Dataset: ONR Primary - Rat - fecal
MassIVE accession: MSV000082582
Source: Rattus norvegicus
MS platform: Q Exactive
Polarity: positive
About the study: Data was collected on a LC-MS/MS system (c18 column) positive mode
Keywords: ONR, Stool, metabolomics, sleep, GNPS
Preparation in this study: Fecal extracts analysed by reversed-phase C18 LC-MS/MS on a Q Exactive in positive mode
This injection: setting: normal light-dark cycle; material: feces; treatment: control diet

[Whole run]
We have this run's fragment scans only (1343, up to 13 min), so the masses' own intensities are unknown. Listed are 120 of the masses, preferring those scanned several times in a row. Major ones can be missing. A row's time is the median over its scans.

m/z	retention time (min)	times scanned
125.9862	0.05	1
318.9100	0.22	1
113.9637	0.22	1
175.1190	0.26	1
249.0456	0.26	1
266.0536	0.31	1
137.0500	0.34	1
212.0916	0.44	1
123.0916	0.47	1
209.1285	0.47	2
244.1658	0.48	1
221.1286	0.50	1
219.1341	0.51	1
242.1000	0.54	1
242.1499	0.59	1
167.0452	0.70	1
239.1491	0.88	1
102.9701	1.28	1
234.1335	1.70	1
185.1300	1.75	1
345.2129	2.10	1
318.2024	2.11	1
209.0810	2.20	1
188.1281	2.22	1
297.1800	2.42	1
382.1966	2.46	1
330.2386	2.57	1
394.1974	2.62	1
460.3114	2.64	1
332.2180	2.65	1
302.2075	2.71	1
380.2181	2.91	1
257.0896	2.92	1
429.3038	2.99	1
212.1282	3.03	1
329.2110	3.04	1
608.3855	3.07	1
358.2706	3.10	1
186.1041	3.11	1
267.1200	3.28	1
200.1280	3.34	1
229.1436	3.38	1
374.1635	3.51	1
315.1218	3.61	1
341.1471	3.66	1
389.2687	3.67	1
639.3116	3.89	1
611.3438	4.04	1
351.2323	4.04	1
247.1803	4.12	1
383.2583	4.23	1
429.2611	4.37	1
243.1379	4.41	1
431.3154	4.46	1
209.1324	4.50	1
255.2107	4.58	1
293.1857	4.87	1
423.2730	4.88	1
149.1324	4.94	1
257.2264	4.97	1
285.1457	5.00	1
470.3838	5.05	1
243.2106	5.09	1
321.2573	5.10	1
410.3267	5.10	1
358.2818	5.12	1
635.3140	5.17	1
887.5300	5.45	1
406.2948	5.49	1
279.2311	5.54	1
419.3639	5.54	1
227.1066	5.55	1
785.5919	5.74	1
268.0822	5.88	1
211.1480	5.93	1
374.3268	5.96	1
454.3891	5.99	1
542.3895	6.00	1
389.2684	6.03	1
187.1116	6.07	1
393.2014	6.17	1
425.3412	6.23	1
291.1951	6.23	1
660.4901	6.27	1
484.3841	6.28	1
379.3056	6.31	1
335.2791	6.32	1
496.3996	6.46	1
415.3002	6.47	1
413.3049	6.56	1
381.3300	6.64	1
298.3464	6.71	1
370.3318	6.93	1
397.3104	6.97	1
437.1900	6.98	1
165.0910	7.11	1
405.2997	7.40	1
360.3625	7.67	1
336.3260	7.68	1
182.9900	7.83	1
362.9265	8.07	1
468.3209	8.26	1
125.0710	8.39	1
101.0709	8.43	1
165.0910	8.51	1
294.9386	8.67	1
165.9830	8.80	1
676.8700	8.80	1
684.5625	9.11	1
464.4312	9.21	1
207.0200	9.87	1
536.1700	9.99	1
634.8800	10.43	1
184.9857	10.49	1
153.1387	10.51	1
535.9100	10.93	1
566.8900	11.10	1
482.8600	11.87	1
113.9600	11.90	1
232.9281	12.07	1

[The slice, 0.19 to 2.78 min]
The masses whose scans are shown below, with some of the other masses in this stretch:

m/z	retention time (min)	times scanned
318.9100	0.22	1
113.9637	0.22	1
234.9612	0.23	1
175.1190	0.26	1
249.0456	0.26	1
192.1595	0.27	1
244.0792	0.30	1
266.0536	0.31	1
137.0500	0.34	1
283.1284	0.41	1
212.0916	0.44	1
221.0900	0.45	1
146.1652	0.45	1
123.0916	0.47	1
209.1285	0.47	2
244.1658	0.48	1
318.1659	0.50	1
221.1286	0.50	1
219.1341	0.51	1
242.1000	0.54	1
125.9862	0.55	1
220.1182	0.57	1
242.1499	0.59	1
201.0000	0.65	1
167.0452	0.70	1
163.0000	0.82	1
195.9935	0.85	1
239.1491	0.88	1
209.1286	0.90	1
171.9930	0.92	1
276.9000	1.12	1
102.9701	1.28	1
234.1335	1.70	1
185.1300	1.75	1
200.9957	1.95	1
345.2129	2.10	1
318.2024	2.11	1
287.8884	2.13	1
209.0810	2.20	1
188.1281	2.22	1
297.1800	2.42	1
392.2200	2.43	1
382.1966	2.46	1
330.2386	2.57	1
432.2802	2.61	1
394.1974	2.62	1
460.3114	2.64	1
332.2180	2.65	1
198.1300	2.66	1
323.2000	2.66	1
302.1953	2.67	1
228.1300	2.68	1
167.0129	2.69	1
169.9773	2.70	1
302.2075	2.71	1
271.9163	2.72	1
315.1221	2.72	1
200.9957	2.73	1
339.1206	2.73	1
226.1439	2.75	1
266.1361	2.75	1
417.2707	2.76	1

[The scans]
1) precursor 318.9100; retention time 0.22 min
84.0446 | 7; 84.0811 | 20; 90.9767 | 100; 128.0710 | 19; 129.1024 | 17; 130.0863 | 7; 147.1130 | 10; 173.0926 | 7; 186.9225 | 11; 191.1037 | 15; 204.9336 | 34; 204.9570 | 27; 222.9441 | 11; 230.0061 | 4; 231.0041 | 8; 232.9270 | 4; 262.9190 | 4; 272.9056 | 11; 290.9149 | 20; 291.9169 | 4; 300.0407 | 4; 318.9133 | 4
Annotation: Reads as inorganic or metal-containing ion. Confidence 0.80.

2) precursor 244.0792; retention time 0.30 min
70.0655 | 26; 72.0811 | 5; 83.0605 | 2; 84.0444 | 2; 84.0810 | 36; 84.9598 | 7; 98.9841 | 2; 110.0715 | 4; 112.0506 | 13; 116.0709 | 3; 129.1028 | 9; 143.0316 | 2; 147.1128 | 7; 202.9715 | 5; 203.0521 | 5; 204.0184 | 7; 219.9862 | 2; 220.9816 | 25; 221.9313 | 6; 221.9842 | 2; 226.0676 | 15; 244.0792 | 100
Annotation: Likely formula C8H15NO6 ([M+Na]+, ion C8H15NNaO6+). Confidence 0.93.
Possible structures for C8H15NO6 [M+Na]+ (probability):
- CN(C=O)C1C(O)OC(CO)C(O)C1O (23%)
- N-acetylglucosamine, CC(=O)NC1C(O)OC(CO)C(O)C1O (8%)
- N-Acetyl-D-Mannosamine, CC(=O)NC(C=O)C(O)C(O)C(O)CO (4%)
- other (65%)
Peaks:
- 70.0655: C4H8N+
- 72.0811: C4H10N+
- 84.0444: C4H6NO+
- 84.0810: C5H10N+
- 116.0709: C5H10NO2+
- 143.0316: C4H8NaO4+
- 203.0521: C6H12NaO6+ (loss of C2H3N)
- 244.0792: C8H15NNaO6+ (precursor)

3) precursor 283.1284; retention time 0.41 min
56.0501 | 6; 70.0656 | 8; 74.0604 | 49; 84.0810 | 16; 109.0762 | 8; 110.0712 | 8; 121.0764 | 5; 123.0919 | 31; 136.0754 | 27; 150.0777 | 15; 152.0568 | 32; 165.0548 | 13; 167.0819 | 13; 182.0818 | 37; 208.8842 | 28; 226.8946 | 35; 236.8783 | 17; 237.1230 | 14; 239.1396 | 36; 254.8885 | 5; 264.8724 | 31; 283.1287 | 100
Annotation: Likely formula C13H18N2O5 ([M+H]+, ion C13H19N2O5+). Confidence 0.92. Likely class: Carboxylic acids and derivatives.
Possible structures for C13H18N2O5 [M+H]+ (probability):
- Thr-Tyr, CC(O)C(N)C(=O)NC(Cc1ccc(O)cc1)C(=O)O (39%)
- COCC(N)C(=O)NC(Cc1ccc(O)cc1)C(=O)O (3%)
- other (58%)
Peaks:
- 56.0501: C3H6N+
- 70.0656: C4H8N+
- 74.0604: C3H8NO+
- 84.0810: C5H10N+
- 109.0762: C6H9N2+
- 121.0764: C7H9N2+
- 123.0919: C7H11N2+
- 136.0754: C8H10NO+
- 165.0548: C9H9O3+
- 167.0819: C8H11N2O2+
- 182.0818: C9H12NO3+
- 237.1230: C12H17N2O3+ (loss of CH2O2)
- 239.1396: C12H19N2O3+ (loss of CO2)
- 283.1287: C13H19N2O5+ (precursor)

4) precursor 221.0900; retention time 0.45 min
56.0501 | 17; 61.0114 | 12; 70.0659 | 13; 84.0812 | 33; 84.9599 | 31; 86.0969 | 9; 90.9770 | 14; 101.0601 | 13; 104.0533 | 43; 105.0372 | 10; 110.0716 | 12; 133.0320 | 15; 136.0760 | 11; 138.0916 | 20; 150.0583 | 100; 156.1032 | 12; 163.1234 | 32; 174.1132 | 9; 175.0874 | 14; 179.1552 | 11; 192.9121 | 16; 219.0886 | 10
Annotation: Composition C9H14N2NaO3+; not identified further. This ion alone may not settle the call.

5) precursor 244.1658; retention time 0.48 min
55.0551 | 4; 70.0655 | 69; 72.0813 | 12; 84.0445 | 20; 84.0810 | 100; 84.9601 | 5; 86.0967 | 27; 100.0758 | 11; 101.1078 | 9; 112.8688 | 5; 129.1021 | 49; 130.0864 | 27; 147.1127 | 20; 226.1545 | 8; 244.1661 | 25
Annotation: Likely formula C11H21N3O3 ([M+H]+, ion C11H22N3O3+). Confidence 0.87. Likely class: Carboxylic acids and derivatives.
Peaks:
- 55.0551: C4H7+
- 70.0655: C4H8N+
- 72.0813: C4H10N+
- 84.0445: C4H6NO+
- 84.0810: C5H10N+
- 86.0967: C5H12N+
- 100.0758: C5H10NO+
- 101.1078: C5H13N2+
- 129.1021: C6H13N2O+
- 130.0864: C6H12NO2+
- 147.1127: C6H15N2O2+ (loss of C5H7NO)
- 226.1545: C11H20N3O2+ (loss of H2O)
- 244.1661: C11H22N3O3+ (precursor)

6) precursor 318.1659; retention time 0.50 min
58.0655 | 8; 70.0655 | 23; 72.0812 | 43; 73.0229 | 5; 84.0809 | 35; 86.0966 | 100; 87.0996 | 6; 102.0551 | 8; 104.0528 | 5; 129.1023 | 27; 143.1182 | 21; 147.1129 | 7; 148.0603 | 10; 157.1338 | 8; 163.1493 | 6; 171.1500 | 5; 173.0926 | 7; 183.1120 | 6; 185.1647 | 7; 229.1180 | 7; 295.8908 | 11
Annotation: Likely formula C13H23N3O6 ([M+H]+, ion C13H24N3O6+). Confidence 0.97. Likely class: Polypeptides.
Peaks:
- 58.0655: C3H8N+
- 70.0655: C4H8N+
- 72.0812: C4H10N+
- 84.0809: C5H10N+
- 86.0966: C5H12N+
- 102.0551: C4H8NO2+
- 129.1023: C6H13N2O+
- 143.1182: C7H15N2O+
- 147.1129: C6H15N2O2+
- 148.0603: C5H10NO4+
- 157.1338: C8H17N2O+
- 163.1493: C12H19+
- 171.1500: C9H19N2O+
- 173.0926: C7H13N2O3+
- 185.1647: C10H21N2O+
- 229.1180: C10H17N2O4+ (loss of C3H7NO2)

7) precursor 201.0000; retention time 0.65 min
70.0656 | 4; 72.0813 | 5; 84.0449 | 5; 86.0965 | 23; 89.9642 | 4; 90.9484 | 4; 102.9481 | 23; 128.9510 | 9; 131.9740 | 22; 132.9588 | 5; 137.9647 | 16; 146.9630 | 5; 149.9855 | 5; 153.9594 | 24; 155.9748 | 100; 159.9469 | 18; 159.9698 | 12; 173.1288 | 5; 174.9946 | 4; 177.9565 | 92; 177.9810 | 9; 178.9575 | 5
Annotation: Reads as inorganic or metal-containing ion. Confidence 0.65.

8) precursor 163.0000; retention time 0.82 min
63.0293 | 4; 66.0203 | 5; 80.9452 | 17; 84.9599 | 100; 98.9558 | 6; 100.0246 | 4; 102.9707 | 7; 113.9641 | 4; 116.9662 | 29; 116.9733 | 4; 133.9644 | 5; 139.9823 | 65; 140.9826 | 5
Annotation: Reads as inorganic or metal-containing ion. Confidence 0.80.

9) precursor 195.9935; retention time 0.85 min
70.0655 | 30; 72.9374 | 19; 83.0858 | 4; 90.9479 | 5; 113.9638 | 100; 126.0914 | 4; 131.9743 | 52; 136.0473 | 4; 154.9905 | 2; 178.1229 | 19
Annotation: Reads as inorganic or metal-containing ion. Confidence 0.80.

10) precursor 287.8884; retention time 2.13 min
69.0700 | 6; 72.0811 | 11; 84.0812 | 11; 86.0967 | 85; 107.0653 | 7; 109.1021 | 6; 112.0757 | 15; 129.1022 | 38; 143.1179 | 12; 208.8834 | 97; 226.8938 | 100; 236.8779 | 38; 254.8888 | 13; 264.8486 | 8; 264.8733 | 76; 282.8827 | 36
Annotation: Reads as inorganic or metal-containing ion. Confidence 0.80.

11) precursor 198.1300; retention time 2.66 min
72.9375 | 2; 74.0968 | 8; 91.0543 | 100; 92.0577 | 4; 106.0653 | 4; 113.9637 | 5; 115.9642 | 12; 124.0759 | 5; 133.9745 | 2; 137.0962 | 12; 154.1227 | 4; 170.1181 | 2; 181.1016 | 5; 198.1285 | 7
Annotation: Fragments with one fitting formula: 74.0968 C4H12N+.

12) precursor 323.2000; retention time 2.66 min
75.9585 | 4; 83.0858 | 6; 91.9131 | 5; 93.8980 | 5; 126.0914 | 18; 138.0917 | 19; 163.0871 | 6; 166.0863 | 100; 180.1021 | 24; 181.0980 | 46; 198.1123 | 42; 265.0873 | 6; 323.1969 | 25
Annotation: Fragments with one fitting formula: 83.0858 C6H11+.

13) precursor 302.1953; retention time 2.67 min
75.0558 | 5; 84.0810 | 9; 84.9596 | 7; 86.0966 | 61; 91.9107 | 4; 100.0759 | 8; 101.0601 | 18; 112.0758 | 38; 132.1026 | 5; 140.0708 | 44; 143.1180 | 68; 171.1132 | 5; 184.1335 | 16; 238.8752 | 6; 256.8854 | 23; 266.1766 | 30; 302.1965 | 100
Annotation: Likely formula C15H27NO5 ([M+H]+, ion C15H28NO5+). This scan alone may not settle the call. Confidence 0.77.
Peaks:
- 84.0810: C5H10N+
- 86.0966: C5H12N+
- 100.0759: C5H10NO+
- 101.0601: C5H9O2+
- 112.0758: C6H10NO+
- 132.1026: C6H14NO2+
- 140.0708: C7H10NO2+
- 184.1335: C10H18NO2+
- 266.1766: C15H24NO3+ (loss of 2 H2O)
- 302.1965: C15H28NO5+ (precursor)

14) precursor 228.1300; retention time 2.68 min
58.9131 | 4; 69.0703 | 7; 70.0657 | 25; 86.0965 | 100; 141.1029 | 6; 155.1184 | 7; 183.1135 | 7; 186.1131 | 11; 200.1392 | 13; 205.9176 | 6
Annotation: Fragments with one fitting formula: 155.1184 C8H15N2O+, 86.0965 C5H12N+.

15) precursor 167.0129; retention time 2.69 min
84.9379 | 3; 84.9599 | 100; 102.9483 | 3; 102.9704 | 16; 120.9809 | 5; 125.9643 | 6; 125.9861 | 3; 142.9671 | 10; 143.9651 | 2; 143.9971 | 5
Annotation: Reads as inorganic or metal-containing ion. Confidence 0.80.

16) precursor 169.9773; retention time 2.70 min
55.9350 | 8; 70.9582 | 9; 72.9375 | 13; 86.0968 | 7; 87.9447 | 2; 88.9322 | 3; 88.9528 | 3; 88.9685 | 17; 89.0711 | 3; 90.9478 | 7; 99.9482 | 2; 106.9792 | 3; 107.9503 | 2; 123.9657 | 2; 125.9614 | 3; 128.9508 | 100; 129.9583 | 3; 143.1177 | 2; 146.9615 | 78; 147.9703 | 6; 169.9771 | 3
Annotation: Reads as inorganic or metal-containing ion. Confidence 0.80.

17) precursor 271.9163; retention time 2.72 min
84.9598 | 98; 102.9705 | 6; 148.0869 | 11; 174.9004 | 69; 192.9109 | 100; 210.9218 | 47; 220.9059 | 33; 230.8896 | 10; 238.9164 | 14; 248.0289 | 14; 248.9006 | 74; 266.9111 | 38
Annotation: Reads as inorganic or metal-containing ion. Confidence 0.80.

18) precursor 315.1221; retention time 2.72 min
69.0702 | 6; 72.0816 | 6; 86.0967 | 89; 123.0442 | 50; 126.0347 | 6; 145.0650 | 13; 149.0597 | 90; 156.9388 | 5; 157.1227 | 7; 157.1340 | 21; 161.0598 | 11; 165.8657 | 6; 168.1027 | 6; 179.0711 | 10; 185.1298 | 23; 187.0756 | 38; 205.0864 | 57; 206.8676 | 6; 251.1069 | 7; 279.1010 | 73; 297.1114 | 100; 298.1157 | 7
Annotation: Precursor loses H2O to 297.1114, 2 H2O to 279.1010. Fragments with one fitting formula: 168.1027 C9H14NO2+, 157.1340 C8H17N2O+, 157.1227 C9H17O2+, 123.0442 C7H7O2+, 86.0967 C5H12N+, 72.0816 C4H10N+, 69.0702 C5H9+. Candidate ion formulas, none certain: C13H20ClN4O3+, score 0.16.

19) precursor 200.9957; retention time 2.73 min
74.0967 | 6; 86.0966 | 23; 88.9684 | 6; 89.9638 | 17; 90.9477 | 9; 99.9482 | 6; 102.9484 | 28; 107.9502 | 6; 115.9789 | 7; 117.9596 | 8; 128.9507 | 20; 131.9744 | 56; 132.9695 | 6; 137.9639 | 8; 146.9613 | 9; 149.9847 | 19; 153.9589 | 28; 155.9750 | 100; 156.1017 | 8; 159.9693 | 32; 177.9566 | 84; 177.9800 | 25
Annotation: Reads as inorganic or metal-containing ion. Confidence 0.80.

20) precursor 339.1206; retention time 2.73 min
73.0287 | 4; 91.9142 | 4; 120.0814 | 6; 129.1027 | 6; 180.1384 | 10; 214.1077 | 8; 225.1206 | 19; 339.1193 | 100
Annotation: Fragments with one fitting formula: 129.1027 C6H13N2O+, 120.0814 C8H10N+, 73.0287 C3H5O2+.

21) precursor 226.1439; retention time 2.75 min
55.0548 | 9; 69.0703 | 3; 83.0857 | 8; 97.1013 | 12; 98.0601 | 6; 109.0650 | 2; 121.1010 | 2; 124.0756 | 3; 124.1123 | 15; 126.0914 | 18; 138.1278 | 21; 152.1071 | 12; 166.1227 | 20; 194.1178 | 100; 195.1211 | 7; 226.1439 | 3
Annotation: Likely formula C12H19NO3 ([M+H]+, ion C12H20NO3+). Confidence 0.88.
Peaks:
- 55.0548: C4H7+
- 83.0857: C6H11+
- 97.1013: C7H13+
- 98.0601: C5H8NO+
- 124.1123: C8H14N+
- 126.0914: C7H12NO+
- 138.1278: C9H16N+ (loss of C3H4O3)
- 152.1071: C9H14NO+ (loss of C3H6O2)
- 166.1227: C10H16NO+ (loss of C2H4O2)
- 194.1178: C11H16NO2+ (loss of CH4O)
- 226.1439: C12H20NO3+ (precursor)

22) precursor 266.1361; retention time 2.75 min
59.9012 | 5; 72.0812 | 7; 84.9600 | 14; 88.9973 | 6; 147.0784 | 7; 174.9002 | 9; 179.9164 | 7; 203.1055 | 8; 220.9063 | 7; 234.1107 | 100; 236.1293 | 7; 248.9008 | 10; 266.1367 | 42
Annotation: Best ion formula, uncertain: C12H21NNaO4+. Confidence 0.65.
Peaks:
- 72.0812: C4H10N+
- 147.0784: C8H12NaO+
- 234.1107: C11H17NNaO3+ (loss of CH4O)
- 266.1367: C12H21NNaO4+ (precursor)

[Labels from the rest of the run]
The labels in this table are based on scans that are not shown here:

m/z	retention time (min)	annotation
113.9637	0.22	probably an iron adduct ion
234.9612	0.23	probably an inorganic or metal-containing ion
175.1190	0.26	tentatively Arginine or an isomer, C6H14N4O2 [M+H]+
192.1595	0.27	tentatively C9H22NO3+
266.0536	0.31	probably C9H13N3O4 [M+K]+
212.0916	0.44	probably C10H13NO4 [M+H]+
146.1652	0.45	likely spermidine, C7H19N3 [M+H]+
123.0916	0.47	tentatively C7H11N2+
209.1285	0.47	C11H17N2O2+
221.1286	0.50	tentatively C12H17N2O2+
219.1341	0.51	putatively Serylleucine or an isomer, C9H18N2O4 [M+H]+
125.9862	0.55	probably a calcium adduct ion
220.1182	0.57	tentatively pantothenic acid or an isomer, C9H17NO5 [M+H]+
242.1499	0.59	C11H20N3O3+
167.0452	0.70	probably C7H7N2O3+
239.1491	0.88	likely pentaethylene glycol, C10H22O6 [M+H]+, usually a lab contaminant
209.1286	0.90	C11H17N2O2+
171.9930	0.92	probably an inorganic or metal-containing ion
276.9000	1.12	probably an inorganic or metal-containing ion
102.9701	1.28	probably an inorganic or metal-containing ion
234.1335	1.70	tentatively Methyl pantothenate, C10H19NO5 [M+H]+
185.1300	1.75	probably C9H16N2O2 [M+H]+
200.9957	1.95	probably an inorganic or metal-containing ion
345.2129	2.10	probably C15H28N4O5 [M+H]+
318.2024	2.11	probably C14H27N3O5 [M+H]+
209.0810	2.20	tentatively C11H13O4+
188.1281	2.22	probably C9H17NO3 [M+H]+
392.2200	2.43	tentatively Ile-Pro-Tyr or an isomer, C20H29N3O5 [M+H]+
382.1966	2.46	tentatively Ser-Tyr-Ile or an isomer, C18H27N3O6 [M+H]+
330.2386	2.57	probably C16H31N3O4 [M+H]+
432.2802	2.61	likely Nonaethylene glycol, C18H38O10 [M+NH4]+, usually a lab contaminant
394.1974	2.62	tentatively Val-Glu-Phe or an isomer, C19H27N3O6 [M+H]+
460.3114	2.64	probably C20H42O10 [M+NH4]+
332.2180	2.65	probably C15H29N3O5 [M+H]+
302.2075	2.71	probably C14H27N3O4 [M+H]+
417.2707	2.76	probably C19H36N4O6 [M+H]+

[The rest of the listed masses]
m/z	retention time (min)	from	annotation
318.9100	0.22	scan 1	probably an inorganic or metal-containing ion
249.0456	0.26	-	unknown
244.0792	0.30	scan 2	probably C8H15NO6 [M+Na]+
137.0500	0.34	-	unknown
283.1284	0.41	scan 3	probably C13H18N2O5 [M+H]+
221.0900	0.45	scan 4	probably C9H14N2NaO3+
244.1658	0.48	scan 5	probably C11H21N3O3 [M+H]+
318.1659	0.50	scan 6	probably C13H23N3O6 [M+H]+
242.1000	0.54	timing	probably [M+Na]+ of the molecule that gives 220.1182 (tentatively pantothenic acid or an isomer)
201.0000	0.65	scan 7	probably an inorganic or metal-containing ion
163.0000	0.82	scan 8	probably an inorganic or metal-containing ion
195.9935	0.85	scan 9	probably an inorganic or metal-containing ion
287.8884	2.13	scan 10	probably an inorganic or metal-containing ion
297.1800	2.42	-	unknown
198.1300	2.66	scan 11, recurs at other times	unknown (perhaps background, or a peak's tail)
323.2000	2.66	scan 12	unknown
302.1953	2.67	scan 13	probably C15H27NO5 [M+H]+
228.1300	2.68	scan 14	unknown
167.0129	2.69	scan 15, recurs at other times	probably an inorganic or metal-containing ion (perhaps background, or a peak's tail)
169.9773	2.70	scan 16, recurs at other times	probably an inorganic or metal-containing ion (perhaps background, or a peak's tail)
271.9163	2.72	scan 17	probably an inorganic or metal-containing ion
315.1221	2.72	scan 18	unknown
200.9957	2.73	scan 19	probably an inorganic or metal-containing ion
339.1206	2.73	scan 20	unknown
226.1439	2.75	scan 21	probably C12H19NO3 [M+H]+
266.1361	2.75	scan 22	tentatively C12H21NNaO4+

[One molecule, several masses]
- At 0.57 min, 2 masses probably come from one molecule, tentatively pantothenic acid or an isomer (C9H17NO5): 220.1182 [M+H]+ and 242.1000 [M+Na]+.